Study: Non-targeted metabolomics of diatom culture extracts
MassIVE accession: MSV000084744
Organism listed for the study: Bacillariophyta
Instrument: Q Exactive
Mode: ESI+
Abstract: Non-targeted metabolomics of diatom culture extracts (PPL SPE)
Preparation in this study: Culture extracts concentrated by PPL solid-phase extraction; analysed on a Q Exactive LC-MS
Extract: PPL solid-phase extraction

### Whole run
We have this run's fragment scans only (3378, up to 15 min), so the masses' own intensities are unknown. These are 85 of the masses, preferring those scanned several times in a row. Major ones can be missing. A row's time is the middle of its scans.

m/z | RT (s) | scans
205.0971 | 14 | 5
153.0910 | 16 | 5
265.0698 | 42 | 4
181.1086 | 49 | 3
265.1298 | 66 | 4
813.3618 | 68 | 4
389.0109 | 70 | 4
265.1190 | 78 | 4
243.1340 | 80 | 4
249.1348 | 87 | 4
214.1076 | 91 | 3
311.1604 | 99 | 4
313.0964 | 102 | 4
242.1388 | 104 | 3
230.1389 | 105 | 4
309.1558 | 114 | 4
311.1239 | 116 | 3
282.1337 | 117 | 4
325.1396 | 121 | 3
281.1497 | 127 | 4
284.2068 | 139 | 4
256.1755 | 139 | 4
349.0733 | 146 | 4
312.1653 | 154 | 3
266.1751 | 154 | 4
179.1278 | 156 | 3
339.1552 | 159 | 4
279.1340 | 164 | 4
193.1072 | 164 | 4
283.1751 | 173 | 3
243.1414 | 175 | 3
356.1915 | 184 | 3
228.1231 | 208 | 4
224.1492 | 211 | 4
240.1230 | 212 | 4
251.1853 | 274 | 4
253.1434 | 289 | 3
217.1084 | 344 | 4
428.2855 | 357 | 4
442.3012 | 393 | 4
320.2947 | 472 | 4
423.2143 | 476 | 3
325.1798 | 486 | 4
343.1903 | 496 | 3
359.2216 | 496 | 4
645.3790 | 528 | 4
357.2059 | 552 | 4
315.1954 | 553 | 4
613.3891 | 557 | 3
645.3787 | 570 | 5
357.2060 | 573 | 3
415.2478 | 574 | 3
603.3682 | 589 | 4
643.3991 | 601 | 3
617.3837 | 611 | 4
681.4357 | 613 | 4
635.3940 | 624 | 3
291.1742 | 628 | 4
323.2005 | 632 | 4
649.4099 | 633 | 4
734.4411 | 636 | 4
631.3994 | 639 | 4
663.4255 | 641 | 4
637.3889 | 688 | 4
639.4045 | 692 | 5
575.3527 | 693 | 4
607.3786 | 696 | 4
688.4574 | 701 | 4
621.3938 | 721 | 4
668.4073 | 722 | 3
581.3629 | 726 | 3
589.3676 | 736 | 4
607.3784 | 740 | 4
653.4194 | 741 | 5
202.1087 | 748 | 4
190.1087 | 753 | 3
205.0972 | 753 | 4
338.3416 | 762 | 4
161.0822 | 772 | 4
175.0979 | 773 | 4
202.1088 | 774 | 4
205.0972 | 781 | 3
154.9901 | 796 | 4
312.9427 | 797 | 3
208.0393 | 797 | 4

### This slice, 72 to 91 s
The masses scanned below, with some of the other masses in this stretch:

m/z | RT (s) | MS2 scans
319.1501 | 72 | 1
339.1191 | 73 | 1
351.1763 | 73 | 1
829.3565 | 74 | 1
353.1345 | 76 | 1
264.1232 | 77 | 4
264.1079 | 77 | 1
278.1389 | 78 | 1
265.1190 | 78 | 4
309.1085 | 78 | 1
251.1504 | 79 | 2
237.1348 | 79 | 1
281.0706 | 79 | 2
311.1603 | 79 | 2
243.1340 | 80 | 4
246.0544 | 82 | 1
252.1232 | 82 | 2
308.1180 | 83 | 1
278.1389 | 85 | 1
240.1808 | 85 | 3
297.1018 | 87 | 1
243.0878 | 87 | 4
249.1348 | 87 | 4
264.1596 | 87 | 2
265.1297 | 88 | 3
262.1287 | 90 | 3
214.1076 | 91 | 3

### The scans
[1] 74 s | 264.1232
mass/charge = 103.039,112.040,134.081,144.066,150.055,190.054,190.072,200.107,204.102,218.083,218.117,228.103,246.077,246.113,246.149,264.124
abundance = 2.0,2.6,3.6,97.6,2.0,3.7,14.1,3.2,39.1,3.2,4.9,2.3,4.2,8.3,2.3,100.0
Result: Likely formula C14H17NO4 ([M+H]+, ion C14H18NO4+). Estimated probability 0.75.
Peak formulas, by exact mass: m/z 144.066 C6H10NO3+ (C8H8O lost); m/z 204.102 C12H14NO2+ (C2H4O2 lost); m/z 218.117 C13H16NO2+ (CH2O2 lost); m/z 246.113 C14H16NO3+ (H2O lost); m/z 264.124 C14H18NO4+ (precursor)
Candidates for C14H17NO4 [M+H]+, with the chance of each: 2-morpholin-4-yl-4-oxo-4-phenylbutanoic acid, O=C(CC(C(=O)O)N1CCOCC1)c1ccccc1 (0.31); other (0.69)

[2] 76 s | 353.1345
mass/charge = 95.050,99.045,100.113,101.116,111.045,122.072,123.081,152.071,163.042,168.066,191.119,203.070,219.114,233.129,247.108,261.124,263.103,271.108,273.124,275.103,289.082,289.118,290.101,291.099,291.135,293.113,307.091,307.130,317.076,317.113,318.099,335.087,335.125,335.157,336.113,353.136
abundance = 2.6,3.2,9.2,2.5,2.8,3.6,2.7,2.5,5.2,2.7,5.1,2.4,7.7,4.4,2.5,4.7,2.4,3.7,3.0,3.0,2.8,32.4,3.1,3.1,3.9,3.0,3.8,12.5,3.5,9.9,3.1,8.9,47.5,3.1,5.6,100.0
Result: Tentative composition C16H21N2O7+. Estimated probability 0.75.
Peak formulas, by exact mass: m/z 95.050 C6H7O+; m/z 99.045 C5H7O2+; m/z 100.113 C6H14N+; m/z 111.045 C6H7O2+; m/z 152.071 C8H10NO2+; m/z 168.066 C8H10NO3+ (C8H11NO4 lost); m/z 203.070 C12H11O3+ (C4H10N2O4 lost); m/z 219.114 C12H15N2O2+ (C4H6O5 lost); m/z 233.129 C13H17N2O2+ (C3H4O5 lost); m/z 247.108 C13H15N2O3+ (C3H6O4 lost); m/z 261.124 C14H17N2O3+ (C2H4O4 lost); m/z 263.103 C13H15N2O4+ (C3H6O3 lost); m/z 271.108 C15H15N2O3+; m/z 273.124 C15H17N2O3+ (CH4O4 lost); m/z 275.103 C14H15N2O4+ (C2H6O3 lost); m/z 289.082 C14H13N2O5+; m/z 289.118 C15H17N2O4+ (CH2O2 + H2O lost); m/z 291.099 C14H15N2O5+ (C2H6O2 lost); m/z 291.135 C15H19N2O4+ (CH2O3 lost); m/z 293.113 C14H17N2O5+ (C2H4O2 lost); m/z 307.130 C15H19N2O5+ (CH2O2 lost); m/z 317.113 C16H17N2O5+ (2 H2O lost); m/z 335.125 C16H19N2O6+ (H2O lost); m/z 353.136 C16H21N2O7+ (precursor)

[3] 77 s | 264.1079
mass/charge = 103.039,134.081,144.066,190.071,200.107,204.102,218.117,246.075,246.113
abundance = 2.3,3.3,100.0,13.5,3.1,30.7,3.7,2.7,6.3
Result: Likely formula C10H17NO7 ([M+H]+, ion C10H18NO7+). Estimated probability 0.76.
Peak formulas, by exact mass: m/z 144.066 C6H10NO3+ (C4H8O4 lost); m/z 190.071 C7H12NO5+ (C3H6O2 lost)
Candidates for C10H17NO7 [M+H]+, with the chance of each: CC(O)C(NC(CCCC(=O)O)C(=O)O)C(=O)O (0.10); 2-acetamido-5-(2,3-dihydroxypropoxy)-5-oxopentanoic acid, CC(=O)NC(CCC(=O)OCC(O)CO)C(=O)O (0.08); other (0.82)

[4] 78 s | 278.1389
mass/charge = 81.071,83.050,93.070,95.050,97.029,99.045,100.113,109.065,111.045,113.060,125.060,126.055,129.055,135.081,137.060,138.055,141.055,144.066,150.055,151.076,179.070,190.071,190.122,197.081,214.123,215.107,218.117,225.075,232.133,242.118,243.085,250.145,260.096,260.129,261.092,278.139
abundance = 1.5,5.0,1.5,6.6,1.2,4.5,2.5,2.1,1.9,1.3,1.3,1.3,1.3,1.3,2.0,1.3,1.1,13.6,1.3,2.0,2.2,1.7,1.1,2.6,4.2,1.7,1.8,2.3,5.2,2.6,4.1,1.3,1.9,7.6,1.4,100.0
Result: Composition C15H20NO4+; not identified further. Estimated probability 1.00.
Peak formulas, by exact mass: m/z 81.071 C6H9+ (C9H11NO4 lost); m/z 83.050 C5H7O+ (C10H13NO3 lost); m/z 93.070 C7H9+ (C8H11NO4 lost); m/z 95.050 C6H7O+ (C9H13NO3 lost); m/z 97.029 C5H5O2+ (C10H15NO2 lost); m/z 99.045 C5H7O2+ (C10H13NO2 lost); m/z 100.113 C6H14N+ (C9H6O4 lost); m/z 109.065 C7H9O+ (C8H11NO3 lost); m/z 111.045 C6H7O2+ (C9H13NO2 lost); m/z 113.060 C6H9O2+ (C9H11NO2 lost); m/z 125.060 C7H9O2+ (C8H11NO2 lost); m/z 126.055 C6H8NO2+ (C9H12O2 lost); m/z 129.055 C6H9O3+ (C9H11NO lost); m/z 137.060 C8H9O2+ (C7H11NO2 lost); m/z 138.055 C7H8NO2+ (C8H12O2 lost); m/z 141.055 C7H9O3+ (C8H11NO lost); m/z 144.066 C6H10NO3+ (C9H10O lost); m/z 150.055 C8H8NO2+ (C7H12O2 lost); m/z 151.076 C9H11O2+ (C6H9NO2 lost); m/z 179.070 C10H11O3+ (C5H9NO lost); m/z 190.122 C12H16NO+ (C3H4O3 lost); m/z 197.081 C10H13O4+ (C5H7N lost); m/z 214.123 C14H16NO+ (CH2O2 + H2O lost); m/z 215.107 C14H15O2+ (CH5NO2 lost); m/z 218.117 C13H16NO2+ (C2H4O2 lost); m/z 232.133 C14H18NO2+ (CH2O2 lost); m/z 242.118 C15H16NO2+ (2 H2O lost); m/z 250.145 C14H20NO3+ (CO lost); m/z 260.129 C15H18NO3+ (H2O lost); m/z 278.139 C15H20NO4+ (precursor)

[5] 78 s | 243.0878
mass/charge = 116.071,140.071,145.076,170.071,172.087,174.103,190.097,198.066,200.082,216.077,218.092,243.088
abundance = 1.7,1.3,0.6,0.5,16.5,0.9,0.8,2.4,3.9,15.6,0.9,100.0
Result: Putatively lumichrome (C12H10N4O2, [M+H]+): c1(C)cc2nc3nc(O)nc(O)c3nc2cc1C. Belongs to Organoheterocyclic compounds / Pteridines and derivatives.
Peak formulas, by exact mass: m/z 172.087 C10H10N3+ (C2HNO2 lost); m/z 198.066 C11H8N3O+ (CH3NO lost); m/z 200.082 C11H10N3O+ (HNCO lost); m/z 216.077 C11H10N3O2+ (HCN lost); m/z 243.088 C12H11N4O2+ (precursor)

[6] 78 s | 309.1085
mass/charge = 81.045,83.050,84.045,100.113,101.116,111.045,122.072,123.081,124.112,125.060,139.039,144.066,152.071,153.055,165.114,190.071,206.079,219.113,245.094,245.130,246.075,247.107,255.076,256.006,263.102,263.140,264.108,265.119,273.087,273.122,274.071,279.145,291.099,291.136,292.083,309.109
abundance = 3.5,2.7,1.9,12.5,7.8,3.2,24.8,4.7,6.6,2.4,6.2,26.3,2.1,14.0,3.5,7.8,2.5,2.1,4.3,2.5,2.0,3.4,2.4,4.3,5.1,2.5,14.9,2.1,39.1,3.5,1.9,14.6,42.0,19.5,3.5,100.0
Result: Tentative composition C14H17N2O6+. Estimated probability 0.88.
Peak formulas, by exact mass: m/z 81.045 C4H5N2+; m/z 83.050 C5H7O+; m/z 84.045 C4H6NO+; m/z 111.045 C6H7O2+ (C8H10N2O4 lost); m/z 124.112 C8H14N+ (C6H3NO6 lost); m/z 125.060 C7H9O2+ (C7H8N2O4 lost); m/z 139.039 C7H7O3+ (C7H10N2O3 lost); m/z 144.066 C6H10NO3+ (C8H7NO3 lost); m/z 152.071 C8H10NO2+ (C6H7NO4 lost); m/z 153.055 C8H9O3+ (C6H8N2O3 lost); m/z 190.071 C7H12NO5+ (C7H5NO lost); m/z 219.113 C12H15N2O2+ (C2H2O4 lost); m/z 247.107 C13H15N2O3+ (CH2O3 lost); m/z 255.076 C14H11N2O3+ (3 H2O lost); m/z 263.102 C13H15N2O4+ (CH2O2 lost); m/z 265.119 C13H17N2O4+ (CO2 lost); m/z 273.087 C14H13N2O4+ (2 H2O lost); m/z 274.071 C14H12NO5+ (H2O + NH3 lost); m/z 291.099 C14H15N2O5+ (H2O lost); m/z 309.109 C14H17N2O6+ (precursor)

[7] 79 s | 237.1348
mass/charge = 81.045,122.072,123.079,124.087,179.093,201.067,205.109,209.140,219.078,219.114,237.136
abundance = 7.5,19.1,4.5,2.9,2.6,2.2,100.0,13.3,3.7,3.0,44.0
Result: Likely formula C11H16N4O2 ([M+H]+, ion C11H17N4O2+). A better scan would help confirm this. Estimated probability 0.81.
Peak formulas, by exact mass: m/z 81.045 C4H5N2+ (C7H12N2O2 lost); m/z 122.072 C6H8N3+ (C5H9NO2 lost); m/z 205.109 C10H13N4O+ (CH4O lost); m/z 209.140 C10H17N4O+ (CO lost); m/z 237.136 C11H17N4O2+ (precursor)
Candidates for C11H16N4O2 [M+H]+, with the chance of each: CC(=O)C(C)N(C=O)Cc1cnc(C)nc1N (in silico) (0.13); CC(=CCO)N(C=O)Cc1cnc(C)nc1N (in silico) (0.04); other (0.83)

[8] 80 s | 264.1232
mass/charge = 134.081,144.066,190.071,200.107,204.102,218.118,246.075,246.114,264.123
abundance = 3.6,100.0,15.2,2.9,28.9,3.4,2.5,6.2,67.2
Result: Likely formula C14H17NO4 ([M+H]+, ion C14H18NO4+). Estimated probability 0.77.
Peak formulas, by exact mass: m/z 144.066 C6H10NO3+ (C8H8O lost); m/z 204.102 C12H14NO2+ (C2H4O2 lost); m/z 246.114 C14H16NO3+ (H2O lost); m/z 264.123 C14H18NO4+ (precursor)
Candidates for C14H17NO4 [M+H]+, with the chance of each: 2-morpholin-4-yl-4-oxo-4-phenylbutanoic acid, O=C(CC(C(=O)O)N1CCOCC1)c1ccccc1 (0.31); other (0.69)

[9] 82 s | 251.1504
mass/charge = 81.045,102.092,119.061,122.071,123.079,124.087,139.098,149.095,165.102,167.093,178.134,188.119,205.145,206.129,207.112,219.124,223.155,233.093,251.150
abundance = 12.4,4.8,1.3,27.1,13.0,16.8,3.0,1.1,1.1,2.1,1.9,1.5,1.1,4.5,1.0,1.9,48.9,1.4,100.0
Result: Likely formula C12H18N4O2 ([M+H]+, ion C12H19N4O2+). Estimated probability 0.77. Likely class: Diazines.
Peak formulas, by exact mass: m/z 81.045 C4H5N2+ (C8H14N2O2 lost); m/z 102.092 C5H12NO+ (C7H7N3O lost); m/z 122.071 C6H8N3+ (C6H11NO2 lost); m/z 124.087 C6H10N3+ (C6H9NO2 lost); m/z 139.098 C6H11N4+ (C6H8O2 lost); m/z 167.093 C7H11N4O+ (C5H8O lost); m/z 206.129 C11H16N3O+ (CH3NO lost); m/z 223.155 C11H19N4O+ (CO lost); m/z 251.150 C12H19N4O2+ (precursor)
Candidates for C12H18N4O2 [M+H]+, with the chance of each: CC(=CCCO)N(C=O)Cc1cnc(C)nc1N (0.30); CCC(=O)C(C)N(C=O)Cc1cnc(C)nc1N (in silico) (0.06); other (0.64)

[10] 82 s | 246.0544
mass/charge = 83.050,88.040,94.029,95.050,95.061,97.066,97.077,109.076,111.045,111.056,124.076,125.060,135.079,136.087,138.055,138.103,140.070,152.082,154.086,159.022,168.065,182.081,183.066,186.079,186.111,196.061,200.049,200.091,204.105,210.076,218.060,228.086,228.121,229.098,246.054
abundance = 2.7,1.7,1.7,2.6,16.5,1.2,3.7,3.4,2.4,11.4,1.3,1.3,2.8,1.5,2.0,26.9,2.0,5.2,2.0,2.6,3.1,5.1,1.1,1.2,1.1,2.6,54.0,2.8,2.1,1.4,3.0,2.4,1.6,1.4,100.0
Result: Tentative composition C8H12N3O4S+. A better scan would help confirm this. Estimated probability 0.87.
Peak formulas, by exact mass: m/z 83.050 C5H7O+ (C3H5N3O3S lost); m/z 95.050 C6H7O+ (C2H5N3O3S lost); m/z 95.061 C5H7N2+ (C3H5NO4S lost); m/z 97.077 C5H9N2+ (C3H3NO4S lost); m/z 109.076 C6H9N2+ (C2H3NO4S lost); m/z 111.045 C6H7O2+ (C2H5N3O2S lost); m/z 111.056 C5H7N2O+ (C3H5NO3S lost); m/z 138.103 C7H12N3+ (CO4S lost); m/z 152.082 C7H10N3O+ (CH2O3S lost); m/z 159.022 C5H7N2O2S+ (C3H5NO2 lost); m/z 168.065 C8H10NO3+ (H2N2OS lost); m/z 200.049 C7H10N3O2S+ (CH2O2 lost); m/z 218.060 C7H12N3O3S+ (CO lost); m/z 246.054 C8H12N3O4S+ (precursor)

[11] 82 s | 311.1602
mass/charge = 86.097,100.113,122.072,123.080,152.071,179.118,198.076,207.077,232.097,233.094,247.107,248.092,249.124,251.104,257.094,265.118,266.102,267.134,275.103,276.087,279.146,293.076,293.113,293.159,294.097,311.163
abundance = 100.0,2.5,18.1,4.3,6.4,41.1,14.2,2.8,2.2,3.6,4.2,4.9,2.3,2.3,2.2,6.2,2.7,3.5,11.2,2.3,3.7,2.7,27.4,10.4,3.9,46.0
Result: Likely formula C15H22N2O5 ([M+H]+, ion C15H23N2O5+). Estimated probability 0.91. Likely class: Carboxylic acids and derivatives. A better scan would help confirm this.
Peak formulas, by exact mass: m/z 86.097 C5H12N+; m/z 152.071 C8H10NO2+ (C7H13NO3 lost); m/z 179.118 C10H15N2O+ (C5H8O4 lost); m/z 198.076 C9H12NO4+ (C6H11NO lost); m/z 247.107 C13H15N2O3+; m/z 248.092 C13H14NO4+; m/z 265.118 C13H17N2O4+ (C2H6O lost); m/z 311.163 C15H23N2O5+ (precursor)
Candidates for C15H22N2O5 [M+H]+, with the chance of each: CC(C)CC(N)C(=O)NC(Cc1ccc(O)c(O)c1)C(=O)O (0.11); CCC(C)C(N)C(=O)NC(Cc1ccc(O)c(O)c1)C(=O)O (in silico) (0.04); other (0.85)

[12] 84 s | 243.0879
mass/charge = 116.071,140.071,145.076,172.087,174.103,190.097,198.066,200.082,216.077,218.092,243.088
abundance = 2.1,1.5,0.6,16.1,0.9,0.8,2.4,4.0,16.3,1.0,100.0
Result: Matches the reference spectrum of lumichrome. Formula C12H10N4O2, ion [M+H]+, structure Cc1cc2nc3nc(O)nc(O)c3nc2cc1C. (Organoheterocyclic compounds > Pteridines and derivatives).
Peak formulas, by exact mass: m/z 172.087 C10H10N3+ (C2HNO2 lost); m/z 198.066 C11H8N3O+ (CH3NO lost); m/z 200.082 C11H10N3O+ (HNCO lost); m/z 216.077 C11H10N3O2+ (HCN lost); m/z 243.088 C12H11N4O2+ (precursor)

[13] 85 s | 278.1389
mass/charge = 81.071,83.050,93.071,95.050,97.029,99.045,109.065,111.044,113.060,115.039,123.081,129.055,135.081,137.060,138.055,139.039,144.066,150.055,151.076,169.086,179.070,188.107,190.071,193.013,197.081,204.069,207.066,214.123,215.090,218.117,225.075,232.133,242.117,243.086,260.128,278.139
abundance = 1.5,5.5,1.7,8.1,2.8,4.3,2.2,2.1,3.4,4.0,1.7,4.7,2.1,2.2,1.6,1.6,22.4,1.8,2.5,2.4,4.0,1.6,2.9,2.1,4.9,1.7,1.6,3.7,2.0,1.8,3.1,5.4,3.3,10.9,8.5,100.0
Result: Composition C15H20NO4+; not identified further. Estimated probability 1.00.
Peak formulas, by exact mass: m/z 81.071 C6H9+ (C9H11NO4 lost); m/z 83.050 C5H7O+ (C10H13NO3 lost); m/z 93.071 C7H9+ (C8H11NO4 lost); m/z 95.050 C6H7O+ (C9H13NO3 lost); m/z 97.029 C5H5O2+ (C10H15NO2 lost); m/z 99.045 C5H7O2+ (C10H13NO2 lost); m/z 109.065 C7H9O+ (C8H11NO3 lost); m/z 111.044 C6H7O2+ (C9H13NO2 lost); m/z 113.060 C6H9O2+ (C9H11NO2 lost); m/z 115.039 C5H7O3+ (C10H13NO lost); m/z 129.055 C6H9O3+ (C9H11NO lost); m/z 137.060 C8H9O2+ (C7H11NO2 lost); m/z 138.055 C7H8NO2+ (C8H12O2 lost); m/z 139.039 C7H7O3+ (C8H13NO lost); m/z 144.066 C6H10NO3+ (C9H10O lost); m/z 150.055 C8H8NO2+ (C7H12O2 lost); m/z 151.076 C9H11O2+ (C6H9NO2 lost); m/z 169.086 C9H13O3+ (C6H7NO lost); m/z 179.070 C10H11O3+ (C5H9NO lost); m/z 188.107 C12H14NO+ (C3H6O3 lost); m/z 197.081 C10H13O4+ (C5H7N lost); m/z 207.066 C11H11O4+ (C4H9N lost); m/z 214.123 C14H16NO+ (CH2O2 + H2O lost); m/z 218.117 C13H16NO2+ (C2H4O2 lost); m/z 232.133 C14H18NO2+ (CH2O2 lost); m/z 242.117 C15H16NO2+ (2 H2O lost); m/z 260.128 C15H18NO3+ (H2O lost); m/z 278.139 C15H20NO4+ (precursor)

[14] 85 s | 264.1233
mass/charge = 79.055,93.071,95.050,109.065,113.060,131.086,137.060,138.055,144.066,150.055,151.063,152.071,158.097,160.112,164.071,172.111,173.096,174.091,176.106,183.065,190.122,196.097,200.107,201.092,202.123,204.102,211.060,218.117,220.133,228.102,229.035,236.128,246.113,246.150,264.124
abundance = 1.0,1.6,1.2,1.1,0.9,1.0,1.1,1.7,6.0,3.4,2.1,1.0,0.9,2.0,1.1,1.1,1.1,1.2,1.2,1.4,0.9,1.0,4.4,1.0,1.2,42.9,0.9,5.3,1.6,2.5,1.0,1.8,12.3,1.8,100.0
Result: Composition C14H18NO4+; not identified further. Estimated probability 1.00.
Peak formulas, by exact mass: m/z 138.055 C7H8NO2+ (C7H10O2 lost); m/z 144.066 C6H10NO3+ (C8H8O lost); m/z 150.055 C8H8NO2+ (C6H10O2 lost); m/z 160.112 C11H14N+ (C3H4O4 lost); m/z 200.107 C13H14NO+ (CH2O2 + H2O lost); m/z 204.102 C12H14NO2+ (C2H4O2 lost); m/z 218.117 C13H16NO2+ (CH2O2 lost); m/z 228.102 C14H14NO2+ (2 H2O lost); m/z 236.128 C13H18NO3+ (CO lost); m/z 246.113 C14H16NO3+ (H2O lost); m/z 264.124 C14H18NO4+ (precursor)

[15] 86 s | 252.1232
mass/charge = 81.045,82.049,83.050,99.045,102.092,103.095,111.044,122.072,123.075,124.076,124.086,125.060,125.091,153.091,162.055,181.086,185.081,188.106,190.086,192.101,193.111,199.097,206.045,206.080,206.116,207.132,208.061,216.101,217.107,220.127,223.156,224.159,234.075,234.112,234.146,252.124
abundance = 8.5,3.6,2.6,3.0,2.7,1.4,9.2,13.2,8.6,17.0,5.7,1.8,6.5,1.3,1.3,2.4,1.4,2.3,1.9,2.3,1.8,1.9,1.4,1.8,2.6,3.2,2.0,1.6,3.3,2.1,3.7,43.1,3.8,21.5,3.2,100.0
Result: Composition C13H18NO4+; not identified further. A better scan would help confirm this.

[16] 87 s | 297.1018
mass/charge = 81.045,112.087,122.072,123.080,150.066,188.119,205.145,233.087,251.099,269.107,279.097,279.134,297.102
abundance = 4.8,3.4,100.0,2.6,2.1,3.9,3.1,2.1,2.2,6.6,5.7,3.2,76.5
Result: Composition C12H17N4O3S+; not identified further. Estimated probability 0.98. Likely class: Diazines.
Peak formulas, by exact mass: m/z 81.045 C4H5N2+; m/z 122.072 C6H8N3+ (C6H9NO3S lost); m/z 269.107 C11H17N4O2S+ (CO lost); m/z 297.102 C12H17N4O3S+ (precursor)

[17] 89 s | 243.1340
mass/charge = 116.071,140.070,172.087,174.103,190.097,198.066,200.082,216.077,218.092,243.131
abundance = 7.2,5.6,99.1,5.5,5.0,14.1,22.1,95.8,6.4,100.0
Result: Small ions: 174.103 C10H12N3+, 172.087 C10H10N3+, 140.070 C7H10NO2+, 116.071 C5H10NO2+. Formula: undetermined. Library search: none.

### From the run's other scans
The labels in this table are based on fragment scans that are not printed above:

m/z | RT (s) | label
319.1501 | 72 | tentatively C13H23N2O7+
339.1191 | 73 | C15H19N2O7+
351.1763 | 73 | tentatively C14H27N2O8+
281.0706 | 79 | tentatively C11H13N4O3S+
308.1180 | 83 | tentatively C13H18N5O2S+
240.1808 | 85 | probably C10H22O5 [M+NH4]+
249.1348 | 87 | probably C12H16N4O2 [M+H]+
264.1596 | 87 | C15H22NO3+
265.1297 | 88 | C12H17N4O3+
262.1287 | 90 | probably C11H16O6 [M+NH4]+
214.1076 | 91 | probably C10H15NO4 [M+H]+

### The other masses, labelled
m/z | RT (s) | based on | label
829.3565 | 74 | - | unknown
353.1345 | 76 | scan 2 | tentatively C16H21N2O7+
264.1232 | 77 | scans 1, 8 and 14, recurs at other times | probably C14H17NO4 [M+H]+ (perhaps background, or a peak's tail)
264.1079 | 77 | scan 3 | probably C10H17NO7 [M+H]+
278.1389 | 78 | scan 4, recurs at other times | C15H20NO4+ (perhaps background, or a peak's tail)
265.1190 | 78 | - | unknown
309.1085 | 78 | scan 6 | tentatively C14H17N2O6+
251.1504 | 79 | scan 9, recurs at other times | probably C12H18N4O2 [M+H]+ (perhaps background, or a peak's tail)
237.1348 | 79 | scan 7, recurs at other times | probably C11H16N4O2 [M+H]+ (perhaps background, or a peak's tail)
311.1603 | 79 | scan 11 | probably C15H22N2O5 [M+H]+
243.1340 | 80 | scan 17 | unknown
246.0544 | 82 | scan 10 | tentatively C8H12N3O4S+
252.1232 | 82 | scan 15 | probably C13H18NO4+
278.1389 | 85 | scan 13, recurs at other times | C15H20NO4+ (perhaps background, or a peak's tail)
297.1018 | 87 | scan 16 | C12H17N4O3S+
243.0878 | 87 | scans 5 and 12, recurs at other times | putatively lumichrome, C12H10N4O2 [M+H]+ (perhaps background, or a peak's tail)